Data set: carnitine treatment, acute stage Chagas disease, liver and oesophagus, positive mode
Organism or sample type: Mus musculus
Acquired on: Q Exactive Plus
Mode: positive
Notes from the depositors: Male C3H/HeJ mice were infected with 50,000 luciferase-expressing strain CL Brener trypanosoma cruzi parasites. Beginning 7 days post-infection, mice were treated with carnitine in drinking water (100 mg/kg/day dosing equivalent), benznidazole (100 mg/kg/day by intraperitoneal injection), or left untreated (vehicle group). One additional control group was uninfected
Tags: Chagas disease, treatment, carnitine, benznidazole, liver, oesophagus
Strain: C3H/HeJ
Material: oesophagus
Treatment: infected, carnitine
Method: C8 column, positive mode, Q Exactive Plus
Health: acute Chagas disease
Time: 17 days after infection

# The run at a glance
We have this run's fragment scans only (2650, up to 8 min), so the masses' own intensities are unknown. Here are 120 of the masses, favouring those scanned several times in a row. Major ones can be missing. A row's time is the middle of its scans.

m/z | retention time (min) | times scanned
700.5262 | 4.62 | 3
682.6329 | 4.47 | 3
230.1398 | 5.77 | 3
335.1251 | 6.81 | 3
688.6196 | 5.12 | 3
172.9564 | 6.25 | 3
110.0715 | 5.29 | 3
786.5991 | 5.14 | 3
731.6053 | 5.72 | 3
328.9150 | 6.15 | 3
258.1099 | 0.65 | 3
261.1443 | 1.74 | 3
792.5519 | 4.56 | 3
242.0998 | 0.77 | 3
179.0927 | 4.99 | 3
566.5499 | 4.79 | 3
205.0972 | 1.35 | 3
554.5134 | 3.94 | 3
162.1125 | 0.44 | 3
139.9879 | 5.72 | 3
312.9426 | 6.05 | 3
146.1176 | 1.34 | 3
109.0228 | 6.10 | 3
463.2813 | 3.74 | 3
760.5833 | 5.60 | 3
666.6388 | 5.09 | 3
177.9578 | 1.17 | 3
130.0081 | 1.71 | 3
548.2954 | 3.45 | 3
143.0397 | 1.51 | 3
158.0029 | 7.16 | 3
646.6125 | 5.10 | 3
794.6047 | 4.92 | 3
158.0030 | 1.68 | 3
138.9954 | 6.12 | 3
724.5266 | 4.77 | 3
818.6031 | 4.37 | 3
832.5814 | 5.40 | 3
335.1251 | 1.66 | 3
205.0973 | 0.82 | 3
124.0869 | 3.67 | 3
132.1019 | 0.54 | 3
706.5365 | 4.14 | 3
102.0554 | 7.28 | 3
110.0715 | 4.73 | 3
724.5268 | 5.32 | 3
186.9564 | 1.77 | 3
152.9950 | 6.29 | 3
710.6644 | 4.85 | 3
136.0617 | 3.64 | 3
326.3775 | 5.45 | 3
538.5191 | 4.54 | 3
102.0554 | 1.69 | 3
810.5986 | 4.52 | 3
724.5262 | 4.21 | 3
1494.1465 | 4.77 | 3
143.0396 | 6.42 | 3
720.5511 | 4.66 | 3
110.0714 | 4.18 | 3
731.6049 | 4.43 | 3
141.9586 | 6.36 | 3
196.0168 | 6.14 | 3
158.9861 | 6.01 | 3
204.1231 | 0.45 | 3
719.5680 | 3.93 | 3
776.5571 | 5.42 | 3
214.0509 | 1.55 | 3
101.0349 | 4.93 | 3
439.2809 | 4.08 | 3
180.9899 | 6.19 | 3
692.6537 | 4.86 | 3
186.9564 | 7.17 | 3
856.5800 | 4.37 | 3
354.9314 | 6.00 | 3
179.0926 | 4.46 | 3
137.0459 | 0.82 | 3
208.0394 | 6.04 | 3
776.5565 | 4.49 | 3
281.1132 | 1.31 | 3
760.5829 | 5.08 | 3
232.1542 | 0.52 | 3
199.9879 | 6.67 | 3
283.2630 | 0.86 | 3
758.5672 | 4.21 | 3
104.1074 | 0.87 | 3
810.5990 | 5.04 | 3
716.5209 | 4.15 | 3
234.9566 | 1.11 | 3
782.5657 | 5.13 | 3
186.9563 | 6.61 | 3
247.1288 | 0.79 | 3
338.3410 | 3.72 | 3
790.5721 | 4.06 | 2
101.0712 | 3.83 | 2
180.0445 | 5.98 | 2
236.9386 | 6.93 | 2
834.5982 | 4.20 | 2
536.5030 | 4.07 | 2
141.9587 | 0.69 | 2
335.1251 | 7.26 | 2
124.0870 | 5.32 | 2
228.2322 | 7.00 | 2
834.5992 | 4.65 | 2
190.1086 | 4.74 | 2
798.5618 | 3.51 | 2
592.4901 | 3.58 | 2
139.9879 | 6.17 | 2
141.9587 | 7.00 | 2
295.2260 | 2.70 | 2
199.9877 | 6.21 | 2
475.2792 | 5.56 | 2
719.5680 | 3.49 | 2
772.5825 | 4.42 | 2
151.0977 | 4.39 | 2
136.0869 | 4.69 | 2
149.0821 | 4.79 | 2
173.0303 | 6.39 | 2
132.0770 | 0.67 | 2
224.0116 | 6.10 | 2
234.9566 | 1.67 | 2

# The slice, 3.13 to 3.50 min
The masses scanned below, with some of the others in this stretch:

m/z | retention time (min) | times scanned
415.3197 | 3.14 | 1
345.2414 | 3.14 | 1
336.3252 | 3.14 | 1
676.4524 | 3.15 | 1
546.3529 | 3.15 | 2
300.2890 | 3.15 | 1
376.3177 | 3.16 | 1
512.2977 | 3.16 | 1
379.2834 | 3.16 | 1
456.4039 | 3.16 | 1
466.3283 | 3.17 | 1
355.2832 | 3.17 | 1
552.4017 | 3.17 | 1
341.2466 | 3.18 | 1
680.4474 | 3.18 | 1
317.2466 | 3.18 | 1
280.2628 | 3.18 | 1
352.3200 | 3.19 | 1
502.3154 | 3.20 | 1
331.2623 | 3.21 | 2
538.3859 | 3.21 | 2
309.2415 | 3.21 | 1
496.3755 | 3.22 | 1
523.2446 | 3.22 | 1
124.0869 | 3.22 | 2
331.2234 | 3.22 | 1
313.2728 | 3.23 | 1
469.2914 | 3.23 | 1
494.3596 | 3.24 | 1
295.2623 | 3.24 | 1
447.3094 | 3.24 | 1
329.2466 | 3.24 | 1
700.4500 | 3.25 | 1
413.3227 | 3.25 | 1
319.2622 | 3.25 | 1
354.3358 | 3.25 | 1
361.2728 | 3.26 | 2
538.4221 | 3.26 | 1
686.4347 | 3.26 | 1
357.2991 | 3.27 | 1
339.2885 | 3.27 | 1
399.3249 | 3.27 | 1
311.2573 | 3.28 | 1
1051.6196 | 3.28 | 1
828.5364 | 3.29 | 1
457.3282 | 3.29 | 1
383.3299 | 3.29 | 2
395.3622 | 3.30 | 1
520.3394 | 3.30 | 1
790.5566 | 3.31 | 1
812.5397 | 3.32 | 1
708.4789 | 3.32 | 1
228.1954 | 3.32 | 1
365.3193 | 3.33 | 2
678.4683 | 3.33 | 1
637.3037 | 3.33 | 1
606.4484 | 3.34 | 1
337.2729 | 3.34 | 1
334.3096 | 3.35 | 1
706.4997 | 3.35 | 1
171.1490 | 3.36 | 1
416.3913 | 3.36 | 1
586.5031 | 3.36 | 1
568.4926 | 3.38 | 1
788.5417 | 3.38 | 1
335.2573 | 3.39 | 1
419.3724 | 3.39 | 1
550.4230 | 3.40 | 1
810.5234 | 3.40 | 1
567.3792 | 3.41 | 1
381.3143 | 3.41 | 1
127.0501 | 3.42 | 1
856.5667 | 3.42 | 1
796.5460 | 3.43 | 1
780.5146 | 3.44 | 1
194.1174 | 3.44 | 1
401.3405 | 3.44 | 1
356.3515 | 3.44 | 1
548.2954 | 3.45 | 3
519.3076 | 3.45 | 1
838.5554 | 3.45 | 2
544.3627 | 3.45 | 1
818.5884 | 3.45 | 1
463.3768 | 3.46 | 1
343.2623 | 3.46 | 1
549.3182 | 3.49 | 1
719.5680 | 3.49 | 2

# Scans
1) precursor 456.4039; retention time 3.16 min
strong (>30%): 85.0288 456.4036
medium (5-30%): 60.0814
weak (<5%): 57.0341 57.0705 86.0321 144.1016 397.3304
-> Level 3: CAR 20:0 | C27H53NO4 | [M+H]+. Branching and the place of the chain on the backbone are not determined.
Fragment ions: 456.4036: precursor; 85.0288: C4H5O2+; 60.0814: C3H10N+

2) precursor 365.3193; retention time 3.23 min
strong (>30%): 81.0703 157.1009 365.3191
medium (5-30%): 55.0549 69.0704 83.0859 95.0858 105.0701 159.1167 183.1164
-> C27H41+; most likely C27H44O2 as [M+H-2H2O]+. No structure assigned. Estimated probability 0.83. Class: Steroids and steroid derivatives.
Fragment ions: 365.3191: precursor; 183.1164: C14H15+ (loss of C13H26); 159.1167: C12H15+; 157.1009: C12H13+; 105.0701: C8H9+; 95.0858: C7H11+; 83.0859: C6H11+; 81.0703: C6H9+; 69.0704: C5H9+; 55.0549: C4H7+

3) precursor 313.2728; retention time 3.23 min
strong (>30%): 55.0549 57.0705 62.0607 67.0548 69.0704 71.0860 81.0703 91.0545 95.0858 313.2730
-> C19H37O3+; most likely C19H36O3 as [M+H]+. No structure assigned. Estimated probability 0.81. Class: Fatty Acyls.
Fragment ions: 313.2730: precursor; 95.0858: C7H11+; 91.0545: C7H7+; 81.0703: C6H9+; 71.0860: C5H11+; 69.0704: C5H9+; 67.0548: C5H7+; 57.0705: C4H9+; 55.0549: C4H7+

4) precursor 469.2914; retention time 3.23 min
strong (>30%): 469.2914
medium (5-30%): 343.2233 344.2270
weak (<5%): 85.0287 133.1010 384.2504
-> Tentative composition C27H42NaO5+. Estimated probability 0.66.
Structure candidates for C27H42O5 [M+Na]+, most likely first: CC(C)CCCC(C)C1CCC2C(=CC(=O)OC3(C)CCC(O)CC3=O)C(=O)CCC21C, p=10%; trihydroxy-24-oxocalciol, C=C1C(=CC=C2CCCC3(C)C2CCC3C(C)CC(O)C(=O)C(C)(C)O)CC(O)CC1O, p=4%; something else, p=86%
Fragment ions: 469.2914: precursor; 343.2233: C20H32NaO3+ (loss of C7H10O2); 85.0287: C4H5O2+

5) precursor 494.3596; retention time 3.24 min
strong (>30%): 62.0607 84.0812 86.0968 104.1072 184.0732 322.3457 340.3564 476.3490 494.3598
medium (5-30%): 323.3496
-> Comes out with scan 1, and together they fit one molecule, C27H53NO4, as [M+H]+ there and [M+K]+ here. Without that clue: A weak lead: LPC O-17:1, C25H52NO6P, [M+H]+. Estimated probability 0.53.
Fragment ions: 494.3598: precursor; 476.3490: C25H51NO5P+ (loss of H2O); 340.3564: C22H46NO+ (loss of C3H7O5P); 322.3457: C22H44N+ (loss of C3H9O6P); 184.0732: C5H15NO4P+; 104.1072: C5H14NO+; 86.0968: C5H12N+; 84.0812: C5H10N+; 62.0607: C2H8NO+

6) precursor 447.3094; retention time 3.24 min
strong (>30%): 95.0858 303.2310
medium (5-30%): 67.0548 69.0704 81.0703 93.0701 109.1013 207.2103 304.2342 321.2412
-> Composition C27H43O5+; not identified further. Estimated probability 0.96.
Structure candidates for C27H42O5 [M+H]+, most likely first: CC(C)CCCC(C)C1CCC2C(=CC(=O)OC3(C)CCC(O)CC3=O)C(=O)CCC21C, p=19%; something else, p=81%
Fragment ions: 321.2412: C20H33O3+ (loss of C7H10O2); 303.2310: C20H31O2+ (loss of C7H12O3); 207.2103: C15H27+; 109.1013: C8H13+; 95.0858: C7H11+; 93.0701: C7H9+; 81.0703: C6H9+; 69.0704: C5H9+; 67.0548: C5H7+

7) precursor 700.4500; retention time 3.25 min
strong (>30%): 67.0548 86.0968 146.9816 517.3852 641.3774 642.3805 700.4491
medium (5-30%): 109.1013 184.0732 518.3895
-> Likely the lipid PC 27:1;O (C35H68NO9P, [M+Na]+). Estimated probability 0.74.
Fragment ions: 700.4491: precursor; 641.3774: C32H59NaO9P+ (loss of C3H9N); 517.3852: C30H54NaO5+ (loss of C5H14NO4P); 146.9816: C2H5NaO4P+; 109.1013: C8H13+; 86.0968: C5H12N+; 67.0548: C5H7+

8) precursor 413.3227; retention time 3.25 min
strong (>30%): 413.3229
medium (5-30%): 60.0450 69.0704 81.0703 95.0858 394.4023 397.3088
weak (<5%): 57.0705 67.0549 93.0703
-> Low-mass fragments fit 95.0858 C7H11+, 93.0703 C7H9+, 81.0703 C6H9+, 69.0704 C5H9+, 67.0549 C5H7+, 60.0450 C2H6NO+, 57.0705 C4H9+.

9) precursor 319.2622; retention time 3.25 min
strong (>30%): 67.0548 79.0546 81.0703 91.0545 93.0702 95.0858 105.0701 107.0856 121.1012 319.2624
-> A weak lead: FA 20:3;O methyl ester, C21H36O3, [M+H-H2O]+. Estimated probability 0.73.
Fragment ions: 319.2624: precursor; 121.1012: C9H13+ (loss of C12H22O2); 107.0856: C8H11+; 105.0701: C8H9+; 95.0858: C7H11+; 93.0702: C7H9+; 91.0545: C7H7+; 81.0703: C6H9+; 79.0546: C6H7+; 67.0548: C5H7+

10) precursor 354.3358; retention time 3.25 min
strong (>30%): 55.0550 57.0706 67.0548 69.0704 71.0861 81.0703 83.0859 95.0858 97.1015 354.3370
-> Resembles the [M+H]+ spectrum of FA 22:1 amide (m/z 338.3417); the precursor differs by +O. That gives C22H43NO2 ([M+H]+). The scaffold is a hypothesis.
Fragment ions: 354.3370: precursor; 97.1015: C7H13+; 95.0858: C7H11+; 83.0859: C6H11+; 81.0703: C6H9+; 71.0861: C5H11+; 69.0704: C5H9+; 67.0548: C5H7+; 57.0706: C4H9+; 55.0550: C4H7+

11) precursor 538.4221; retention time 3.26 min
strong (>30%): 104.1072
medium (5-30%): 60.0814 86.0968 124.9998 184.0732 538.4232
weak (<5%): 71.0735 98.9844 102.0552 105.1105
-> C28H61NO6P+; most likely C28H60NO6P as [M+H]+. No structure assigned. Estimated probability 0.88. Class: Glycerophospholipids.
Fragment ions: 538.4232: precursor; 184.0732: C5H15NO4P+; 124.9998: C2H6O4P+; 104.1072: C5H14NO+; 102.0552: C4H8NO2+; 86.0968: C5H12N+; 60.0814: C3H10N+

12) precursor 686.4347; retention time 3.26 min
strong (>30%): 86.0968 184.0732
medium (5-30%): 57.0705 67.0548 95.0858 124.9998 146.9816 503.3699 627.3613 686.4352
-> Tentative composition C34H66NNaO9P+. Another ion of the same compound would help confirm this. Estimated probability 0.83.
Fragment ions: 686.4352: precursor; 627.3613: C31H57NaO9P+ (loss of C3H9N); 503.3699: C29H52NaO5+ (loss of C5H14NO4P); 146.9816: C2H5NaO4P+; 95.0858: C7H11+; 86.0968: C5H12N+; 67.0548: C5H7+; 57.0705: C4H9+

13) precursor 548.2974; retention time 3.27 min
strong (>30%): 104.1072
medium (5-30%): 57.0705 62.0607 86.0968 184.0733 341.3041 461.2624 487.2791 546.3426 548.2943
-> Likely the lipid LPS 18:0 (C24H48NO9P, [M+Na]+). Estimated probability 0.80.
Fragment ions: 548.2943: precursor; 487.2791: C23H45NaO7P+ (loss of CH3NO2); 341.3041: C21H41O3+; 104.1072: C5H14NO+; 86.0968: C5H12N+; 62.0607: C2H8NO+; 57.0705: C4H9+

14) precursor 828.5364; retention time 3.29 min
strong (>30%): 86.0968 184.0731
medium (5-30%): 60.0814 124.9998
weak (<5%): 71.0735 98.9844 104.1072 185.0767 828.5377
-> Tentative composition C44H79NO11P+. Estimated probability 0.87. Class: Glycerophospholipids.
Fragment ions: 828.5377: precursor; 184.0731: C5H15NO4P+; 124.9998: C2H6O4P+; 86.0968: C5H12N+; 60.0814: C3H10N+

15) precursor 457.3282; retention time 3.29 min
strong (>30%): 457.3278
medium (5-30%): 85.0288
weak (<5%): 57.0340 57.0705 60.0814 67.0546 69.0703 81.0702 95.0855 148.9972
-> Tentative composition C27H46NaO4+. Another ion of the same compound would help confirm this. Estimated probability 0.50.
Fragment ions: 457.3278: precursor; 95.0855: C7H11+; 85.0288: C4H5O2+; 81.0702: C6H9+; 69.0703: C5H9+; 67.0546: C5H7+; 57.0705: C4H9+; 57.0340: C3H5O+

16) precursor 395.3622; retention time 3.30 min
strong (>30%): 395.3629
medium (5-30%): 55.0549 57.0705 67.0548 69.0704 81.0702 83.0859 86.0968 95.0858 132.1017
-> Tentative composition C24H47N2O2+. Estimated probability 0.78.
Fragment ions: 395.3629: precursor; 132.1017: C6H14NO2+; 95.0858: C7H11+; 86.0968: C5H12N+; 83.0859: C6H11+; 81.0702: C6H9+; 69.0704: C5H9+; 67.0548: C5H7+; 57.0705: C4H9+; 55.0549: C4H7+

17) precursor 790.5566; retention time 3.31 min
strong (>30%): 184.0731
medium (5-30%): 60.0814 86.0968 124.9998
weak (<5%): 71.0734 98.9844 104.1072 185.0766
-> A weak lead: PC 34:2;O2, C42H80NO10P, [M+H]+. Estimated probability 0.64.
Fragment ions: 184.0731: C5H15NO4P+; 124.9998: C2H6O4P+; 86.0968: C5H12N+; 60.0814: C3H10N+

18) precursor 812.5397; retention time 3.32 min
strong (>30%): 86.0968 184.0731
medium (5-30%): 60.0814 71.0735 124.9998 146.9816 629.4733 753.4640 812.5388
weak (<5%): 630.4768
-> Appears at about the same time as scan 17, and the two masses fit one molecule, C42H80NO10P, as [M+H]+ there and [M+Na]+ here. From this scan alone: C44H79NO10P+; most likely C44H78NO10P as [M+H]+. No structure assigned. Estimated probability 0.73. Class: Glycerophospholipids.
Fragment ions: 812.5388: precursor; 184.0731: C5H15NO4P+; 124.9998: C2H6O4P+; 86.0968: C5H12N+; 60.0814: C3H10N+

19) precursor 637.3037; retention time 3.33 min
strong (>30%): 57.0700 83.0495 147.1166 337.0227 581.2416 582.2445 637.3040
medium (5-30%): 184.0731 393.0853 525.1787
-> Tentative composition C33H51O8P2+. Estimated probability 0.66.
Structure candidates for C33H50O8P2 [M+H]+, most likely first: CC(C)(C)c1ccc(OP2(=O)OCC3(CO2)COP(=O)(Oc2ccc(C(C)(C)C)cc2C(C)(C)C)OC3)c(C(C)(C)C)c1, p=49%; something else, p=51%
Fragment ions: 637.3040: precursor; 581.2416: C29H43O8P2+ (loss of C4H8); 525.1787: C25H35O8P2+ (loss of C8H16); 393.0853: C15H23O8P2+; 147.1166: C11H15+; 83.0495: C5H7O+; 57.0700: C4H9+

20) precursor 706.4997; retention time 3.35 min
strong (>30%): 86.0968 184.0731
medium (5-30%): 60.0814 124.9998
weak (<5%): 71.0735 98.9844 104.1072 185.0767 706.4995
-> Candidate ion formulas, none certain: C37H73NO9P+, score 0.79. The first would be C37H72NO9P as [M+H]+. Assuming C37H73NO9P+: fragments: 184.0731 C5H15NO4P+, 124.9998 C2H6O4P+, 86.0968 C5H12N+, 60.0814 C3H10N+.

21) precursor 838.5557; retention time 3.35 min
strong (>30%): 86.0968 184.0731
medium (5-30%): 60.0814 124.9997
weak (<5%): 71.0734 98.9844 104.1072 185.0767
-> Tentative composition C44H82NNaO10P+. Estimated probability 0.73. Class: Glycerophospholipids. Another ion of the same compound would help confirm this.
Fragment ions: 86.0968: C5H12N+; 60.0814: C3H10N+

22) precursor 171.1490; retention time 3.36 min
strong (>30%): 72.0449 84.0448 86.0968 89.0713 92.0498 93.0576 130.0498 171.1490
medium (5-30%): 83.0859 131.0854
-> C9H19N2O+; most likely C9H18N2O as [M+H]+. No structure assigned. Estimated probability 0.75.
Structure candidates for C9H18N2O [M+H]+, most likely first: 3-Cyclohexyl-1,1-dimethylurea, CN(C)C(=O)NC1CCCCC1, p=40%; something else, p=60%
Fragment ions: 171.1490: precursor; 93.0576: C6H7N+•; 92.0498: C6H6N+; 89.0713: C3H9N2O+ (loss of C6H10); 86.0968: C5H12N+ (loss of C4H7NO); 84.0448: C4H6NO+ (loss of C5H13N); 83.0859: C6H11+ (loss of C3H8N2O); 72.0449: C3H6NO+ (loss of C6H13N)

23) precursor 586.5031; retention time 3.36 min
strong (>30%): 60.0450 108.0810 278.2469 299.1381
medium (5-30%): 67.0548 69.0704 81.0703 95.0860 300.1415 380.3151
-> Tentative composition C34H68NO6+. Estimated probability 0.69.
Fragment ions: 278.2469: C18H32NO+; 108.0810: C7H10N+; 95.0860: C7H11+; 81.0703: C6H9+; 69.0704: C5H9+; 67.0548: C5H7+; 60.0450: C2H6NO+

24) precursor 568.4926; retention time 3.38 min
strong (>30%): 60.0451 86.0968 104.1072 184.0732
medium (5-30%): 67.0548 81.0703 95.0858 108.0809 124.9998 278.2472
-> Low-mass fragments fit 108.0809 C7H10N+, 104.1072 C5H14NO+, 95.0858 C7H11+, 86.0968 C5H12N+, 81.0703 C6H9+, 67.0548 C5H7+, 60.0451 C2H6NO+. Often a marker: 104.1072 (choline); isomers are possible.

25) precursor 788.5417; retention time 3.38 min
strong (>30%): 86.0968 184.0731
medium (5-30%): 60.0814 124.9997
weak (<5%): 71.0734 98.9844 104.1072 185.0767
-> Likely the lipid PS 36:2 (C42H78NO10P, [M+H]+). Estimated probability 0.85.
Fragment ions: 184.0731: C5H15NO4P+; 124.9997: C2H6O4P+; 86.0968: C5H12N+; 60.0814: C3H10N+

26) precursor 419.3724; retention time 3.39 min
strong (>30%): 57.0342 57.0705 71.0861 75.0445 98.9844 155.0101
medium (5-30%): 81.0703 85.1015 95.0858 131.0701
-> Low-mass fragments fit 95.0858 C7H11+, 85.1015 C6H13+, 81.0703 C6H9+, 75.0445 C3H7O2+, 71.0861 C5H11+, 57.0705 C4H9+, 57.0342 C3H5O+.

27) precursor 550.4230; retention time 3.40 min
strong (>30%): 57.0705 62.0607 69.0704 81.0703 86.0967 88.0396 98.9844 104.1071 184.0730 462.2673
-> A weak lead: LPE O-24:1, C29H60NO6P, [M+H]+. Estimated probability 0.60.
Fragment ions: 184.0730: C5H15NO4P+; 104.1071: C5H14NO+; 98.9844: H4O4P+; 88.0396: C3H6NO2+; 86.0967: C5H12N+; 81.0703: C6H9+; 69.0704: C5H9+; 62.0607: C2H8NO+; 57.0705: C4H9+

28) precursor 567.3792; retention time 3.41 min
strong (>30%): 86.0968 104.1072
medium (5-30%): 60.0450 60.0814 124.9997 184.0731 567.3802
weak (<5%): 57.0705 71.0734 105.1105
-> Low-mass fragments fit 104.1072 C5H14NO+, 86.0968 C5H12N+, 60.0814 C3H10N+, 60.0450 C2H6NO+. Often a marker: 104.1072 (choline); isomers are possible.

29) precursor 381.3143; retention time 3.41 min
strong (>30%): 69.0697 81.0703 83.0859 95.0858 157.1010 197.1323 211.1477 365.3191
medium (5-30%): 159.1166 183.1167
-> C27H41O+; most likely C27H44O3 as [M+H-2H2O]+. No structure assigned. Estimated probability 0.82. Class: Steroids and steroid derivatives.
Structure candidates for C27H44O3 [M+H-2H2O]+, most likely first: 7alpha-hydroperoxy-cholesta-5,8-dien-3beta-ol, CC(C)CCCC(C)C1CCC2C3=C(CCC21C)C1(C)CCC(O)CC1=CC3OO, p=20%; CC(CCCC(C)(C)O)C1CCC2C3=CC=C4CC(O)CC(O)C4(C)C3CCC21C, p=14%; 1alpha,25-Dihydroxy-previtamin D3, CC1=C(C=CC2=CCCC3(C)C2CCC3C(C)CCCC(C)(C)O)CC(O)CC1O, p=6%; something else, p=60%
Fragment ions: 211.1477: C16H19+ (loss of C11H22O); 197.1323: C15H17+ (loss of C12H24O); 183.1167: C14H15+ (loss of C13H26O); 159.1166: C12H15+; 157.1010: C12H13+; 95.0858: C7H11+; 83.0859: C6H11+; 81.0703: C6H9+; 69.0697: C5H9+

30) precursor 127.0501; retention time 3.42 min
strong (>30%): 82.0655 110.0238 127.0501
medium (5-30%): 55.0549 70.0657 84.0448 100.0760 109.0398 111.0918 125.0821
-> C5H7N2O2+; most likely C5H6N2O2 as [M+H]+. No structure assigned.

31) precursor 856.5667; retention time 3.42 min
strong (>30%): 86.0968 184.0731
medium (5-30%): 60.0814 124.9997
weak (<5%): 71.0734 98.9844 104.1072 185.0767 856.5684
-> Low-mass fragments fit 86.0968 C5H12N+, 60.0814 C3H10N+.

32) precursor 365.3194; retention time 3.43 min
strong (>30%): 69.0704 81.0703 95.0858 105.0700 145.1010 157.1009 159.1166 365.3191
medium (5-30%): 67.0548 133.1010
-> C27H41+; most likely C27H44O2 as [M+H-2H2O]+. No structure assigned. Estimated probability 0.83. Class: Steroids and steroid derivatives.
Fragment ions: 365.3191: precursor; 159.1166: C12H15+; 157.1009: C12H13+; 145.1010: C11H13+; 133.1010: C10H13+; 105.0700: C8H9+; 95.0858: C7H11+; 81.0703: C6H9+; 69.0704: C5H9+; 67.0548: C5H7+

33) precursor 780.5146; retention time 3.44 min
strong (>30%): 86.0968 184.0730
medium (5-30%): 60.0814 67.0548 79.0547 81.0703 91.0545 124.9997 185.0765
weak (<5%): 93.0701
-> Low-mass fragments fit 91.0545 C7H7+, 86.0968 C5H12N+, 81.0703 C6H9+, 79.0547 C6H7+, 67.0548 C5H7+, 60.0814 C3H10N+.

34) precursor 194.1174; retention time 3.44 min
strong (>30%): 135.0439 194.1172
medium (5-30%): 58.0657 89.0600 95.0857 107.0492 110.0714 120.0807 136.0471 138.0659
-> Composition C11H16NO2+; not identified further. This scan alone may not settle the call. Estimated probability 0.97.
Fragment ions: 194.1172: precursor; 135.0439: C8H7O2+ (loss of C3H9N); 120.0807: C8H10N+ (loss of C3H6O2); 107.0492: C7H7O+ (loss of C4H9NO); 95.0857: C7H11+ (loss of C4H5NO2); 58.0657: C3H8N+ (loss of C8H8O2)

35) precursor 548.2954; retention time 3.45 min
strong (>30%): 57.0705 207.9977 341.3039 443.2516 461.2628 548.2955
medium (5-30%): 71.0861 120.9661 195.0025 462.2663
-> Composition C24H48NNaO9P+; not identified further. Estimated probability 0.98. Class: Glycerophospholipids.
Fragment ions: 548.2955: precursor; 341.3039: C21H41O3+; 207.9977: C3H8NNaO6P+; 195.0025: C3H9NaO6P+; 71.0861: C5H11+; 57.0705: C4H9+

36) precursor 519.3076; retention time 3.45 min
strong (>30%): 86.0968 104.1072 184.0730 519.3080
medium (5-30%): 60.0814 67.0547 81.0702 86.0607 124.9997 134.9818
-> Low-mass fragments fit 104.1072 C5H14NO+, 86.0968 C5H12N+, 86.0607 C4H8NO+, 81.0702 C6H9+, 67.0547 C5H7+, 60.0814 C3H10N+. Often a marker: 104.1072 (choline); isomers are possible.

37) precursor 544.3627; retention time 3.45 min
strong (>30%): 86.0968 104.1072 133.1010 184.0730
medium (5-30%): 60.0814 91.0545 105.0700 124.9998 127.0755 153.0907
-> Low-mass fragments fit 133.1010 C10H13+, 105.0700 C8H9+, 104.1072 C5H14NO+, 91.0545 C7H7+, 86.0968 C5H12N+, 60.0814 C3H10N+. Often a marker: 104.1072 (choline), 91.0545 (benzyl or tropylium); isomers are possible.

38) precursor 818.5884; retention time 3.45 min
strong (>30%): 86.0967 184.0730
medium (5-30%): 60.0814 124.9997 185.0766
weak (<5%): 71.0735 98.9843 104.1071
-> A weak lead: PC 36:2;O2, C44H84NO10P, [M+H]+. Estimated probability 0.68.
Fragment ions: 184.0730: C5H15NO4P+; 124.9997: C2H6O4P+; 86.0967: C5H12N+; 60.0814: C3H10N+

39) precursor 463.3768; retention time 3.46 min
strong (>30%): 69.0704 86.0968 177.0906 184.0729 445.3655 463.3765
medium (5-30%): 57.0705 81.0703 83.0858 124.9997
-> Low-mass fragments fit 86.0968 C5H12N+, 83.0858 C6H11+, 81.0703 C6H9+, 69.0704 C5H9+, 57.0705 C4H9+.

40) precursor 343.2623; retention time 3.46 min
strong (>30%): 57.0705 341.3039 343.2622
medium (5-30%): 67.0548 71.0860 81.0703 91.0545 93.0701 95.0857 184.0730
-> Composition C23H35O2+; not identified further. Estimated probability 1.00. Class: Fatty Acyls.
Fragment ions: 343.2622: precursor; 95.0857: C7H11+; 93.0701: C7H9+; 91.0545: C7H7+; 81.0703: C6H9+; 71.0860: C5H11+; 67.0548: C5H7+; 57.0705: C4H9+

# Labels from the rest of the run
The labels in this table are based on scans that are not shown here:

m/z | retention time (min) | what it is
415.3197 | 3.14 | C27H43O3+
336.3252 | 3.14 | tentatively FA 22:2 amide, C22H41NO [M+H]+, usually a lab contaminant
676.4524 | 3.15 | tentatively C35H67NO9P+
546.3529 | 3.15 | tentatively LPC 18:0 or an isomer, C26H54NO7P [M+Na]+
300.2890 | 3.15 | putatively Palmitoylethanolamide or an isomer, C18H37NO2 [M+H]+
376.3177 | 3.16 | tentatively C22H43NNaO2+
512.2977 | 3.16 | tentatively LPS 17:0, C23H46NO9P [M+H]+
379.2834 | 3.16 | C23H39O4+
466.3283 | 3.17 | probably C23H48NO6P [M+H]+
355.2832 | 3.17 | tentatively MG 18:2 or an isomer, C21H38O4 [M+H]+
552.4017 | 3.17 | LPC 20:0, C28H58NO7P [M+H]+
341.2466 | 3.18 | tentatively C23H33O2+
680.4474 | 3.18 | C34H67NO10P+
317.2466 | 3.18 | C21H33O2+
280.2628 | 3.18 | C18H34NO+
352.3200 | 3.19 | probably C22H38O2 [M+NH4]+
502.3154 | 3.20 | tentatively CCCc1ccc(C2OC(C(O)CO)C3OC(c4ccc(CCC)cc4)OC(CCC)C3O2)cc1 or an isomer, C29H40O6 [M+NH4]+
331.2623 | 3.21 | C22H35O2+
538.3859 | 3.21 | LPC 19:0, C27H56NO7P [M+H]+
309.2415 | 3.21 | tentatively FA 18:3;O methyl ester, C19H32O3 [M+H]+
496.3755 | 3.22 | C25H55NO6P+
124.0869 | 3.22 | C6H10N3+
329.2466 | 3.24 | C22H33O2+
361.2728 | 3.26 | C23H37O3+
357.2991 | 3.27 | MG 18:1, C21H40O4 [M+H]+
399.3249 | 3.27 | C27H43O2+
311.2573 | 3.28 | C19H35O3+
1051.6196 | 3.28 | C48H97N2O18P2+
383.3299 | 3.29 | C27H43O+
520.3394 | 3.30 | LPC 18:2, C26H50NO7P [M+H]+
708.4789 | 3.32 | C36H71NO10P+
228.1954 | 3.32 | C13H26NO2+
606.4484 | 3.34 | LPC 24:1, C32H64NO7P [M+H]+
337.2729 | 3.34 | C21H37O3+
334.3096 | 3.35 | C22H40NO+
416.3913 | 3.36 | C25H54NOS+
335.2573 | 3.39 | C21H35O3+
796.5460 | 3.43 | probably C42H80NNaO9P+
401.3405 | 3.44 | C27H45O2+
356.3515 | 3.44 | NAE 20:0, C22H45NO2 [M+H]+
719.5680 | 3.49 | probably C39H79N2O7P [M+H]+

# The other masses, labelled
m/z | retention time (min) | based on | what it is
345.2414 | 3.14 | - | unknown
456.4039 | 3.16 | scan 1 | CAR 20:0, C27H53NO4 [M+H]+
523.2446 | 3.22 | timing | probably [M+K]+ of the molecule that gives 502.3154 (C29H40O6)
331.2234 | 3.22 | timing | probably [M+Na]+ of the molecule that gives 309.2415 (tentatively FA 18:3;O methyl ester)
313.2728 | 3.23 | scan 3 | probably C19H36O3 [M+H]+
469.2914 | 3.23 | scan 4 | tentatively C27H42NaO5+
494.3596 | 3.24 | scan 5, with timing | tentatively LPC O-17:1, C25H52NO6P [M+H]+, though it may just be [M+K]+ of the molecule that gives 456.4039 (CAR 20:0)
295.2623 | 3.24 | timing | probably [M+H-H2O]+ of the molecule that gives 313.2728 (C19H36O3)
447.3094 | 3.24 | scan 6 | C27H43O5+
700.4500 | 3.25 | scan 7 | likely PC 27:1;O, C35H68NO9P [M+Na]+
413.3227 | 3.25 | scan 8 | unknown
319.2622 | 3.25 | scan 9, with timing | tentatively FA 20:3;O methyl ester, C21H36O3 [M+H-H2O]+, though it may just be [M+H-2H2O]+ of the molecule that gives 355.2832 (tentatively MG 18:2 or an isomer)
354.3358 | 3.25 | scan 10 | probably C22H43NO2 [M+H]+
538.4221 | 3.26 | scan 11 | probably C28H60NO6P [M+H]+
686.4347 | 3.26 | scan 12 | tentatively C34H66NNaO9P+
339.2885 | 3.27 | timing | probably [M+H-H2O]+ of the molecule that gives 357.2991 (MG 18:1)
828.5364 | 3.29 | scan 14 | tentatively C44H79NO11P+
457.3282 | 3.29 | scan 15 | tentatively C27H46NaO4+
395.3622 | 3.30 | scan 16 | tentatively C24H47N2O2+
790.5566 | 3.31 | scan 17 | tentatively PC 34:2;O2, C42H80NO10P [M+H]+
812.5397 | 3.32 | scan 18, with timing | probably C44H78NO10P [M+H]+, though it may just be [M+Na]+ of the molecule that gives 790.5566 (tentatively PC 34:2;O2)
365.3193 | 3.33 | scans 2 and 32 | probably C27H44O2 [M+H-2H2O]+
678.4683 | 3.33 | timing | probably [M+H]+ of the molecule that gives 700.4500 (likely PC 27:1;O)
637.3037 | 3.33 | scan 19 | tentatively C33H51O8P2+
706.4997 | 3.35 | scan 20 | unknown
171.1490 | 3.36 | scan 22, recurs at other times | probably C9H18N2O [M+H]+ (perhaps background, or a peak's tail)
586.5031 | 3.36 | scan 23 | tentatively C34H68NO6+
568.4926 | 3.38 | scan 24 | unknown
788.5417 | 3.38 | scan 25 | likely PS 36:2, C42H78NO10P [M+H]+
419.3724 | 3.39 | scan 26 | unknown
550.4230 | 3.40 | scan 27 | tentatively LPE O-24:1, C29H60NO6P [M+H]+
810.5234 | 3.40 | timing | probably [M+Na]+ of the molecule that gives 788.5417 (likely PS 36:2)
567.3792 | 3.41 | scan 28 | unknown
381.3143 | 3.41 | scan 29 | probably C27H44O3 [M+H-2H2O]+
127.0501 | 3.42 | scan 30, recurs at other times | probably C5H6N2O2 [M+H]+ (perhaps background, or a peak's tail)
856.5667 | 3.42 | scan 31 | unknown
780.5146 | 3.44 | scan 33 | unknown
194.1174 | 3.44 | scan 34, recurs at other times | probably C11H16NO2+ (perhaps background, or a peak's tail)
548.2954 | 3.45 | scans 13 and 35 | likely LPS 18:0, C24H48NO9P [M+Na]+
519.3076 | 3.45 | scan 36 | unknown
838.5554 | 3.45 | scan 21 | tentatively C44H82NNaO10P+
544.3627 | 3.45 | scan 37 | unknown
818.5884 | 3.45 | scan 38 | tentatively PC 36:2;O2, C44H84NO10P [M+H]+
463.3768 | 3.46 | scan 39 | unknown
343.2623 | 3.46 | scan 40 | C23H35O2+
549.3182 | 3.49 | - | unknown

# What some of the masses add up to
- At 3.20 min, 2 masses probably come from one molecule, tentatively CCCc1ccc(C2OC(C(O)CO)C3OC(c4ccc(CCC)cc4)OC(CCC)C3O2)cc1 or an isomer (C29H40O6): 502.3154 [M+NH4]+ and 523.2446 [M+K]+.
- At 3.21 min, 2 masses probably come from one molecule, tentatively FA 18:3;O methyl ester (C19H32O3): 309.2415 [M+H]+ and 331.2234 [M+Na]+.
- At 3.23 min, 2 masses probably come from one molecule, C19H36O3: 313.2728 [M+H]+ and 295.2623 [M+H-H2O]+.
- At 3.25 min, 2 masses probably come from one molecule, likely PC 27:1;O (C35H68NO9P): 700.4500 [M+Na]+ and 678.4683 [M+H]+.
- At 3.27 min, 2 masses probably come from one molecule, MG 18:1 (C21H40O4): 357.2991 [M+H]+ and 339.2885 [M+H-H2O]+.
- At 3.38 min, 2 masses probably come from one molecule, likely PS 36:2 (C42H78NO10P): 788.5417 [M+H]+ and 810.5234 [M+Na]+.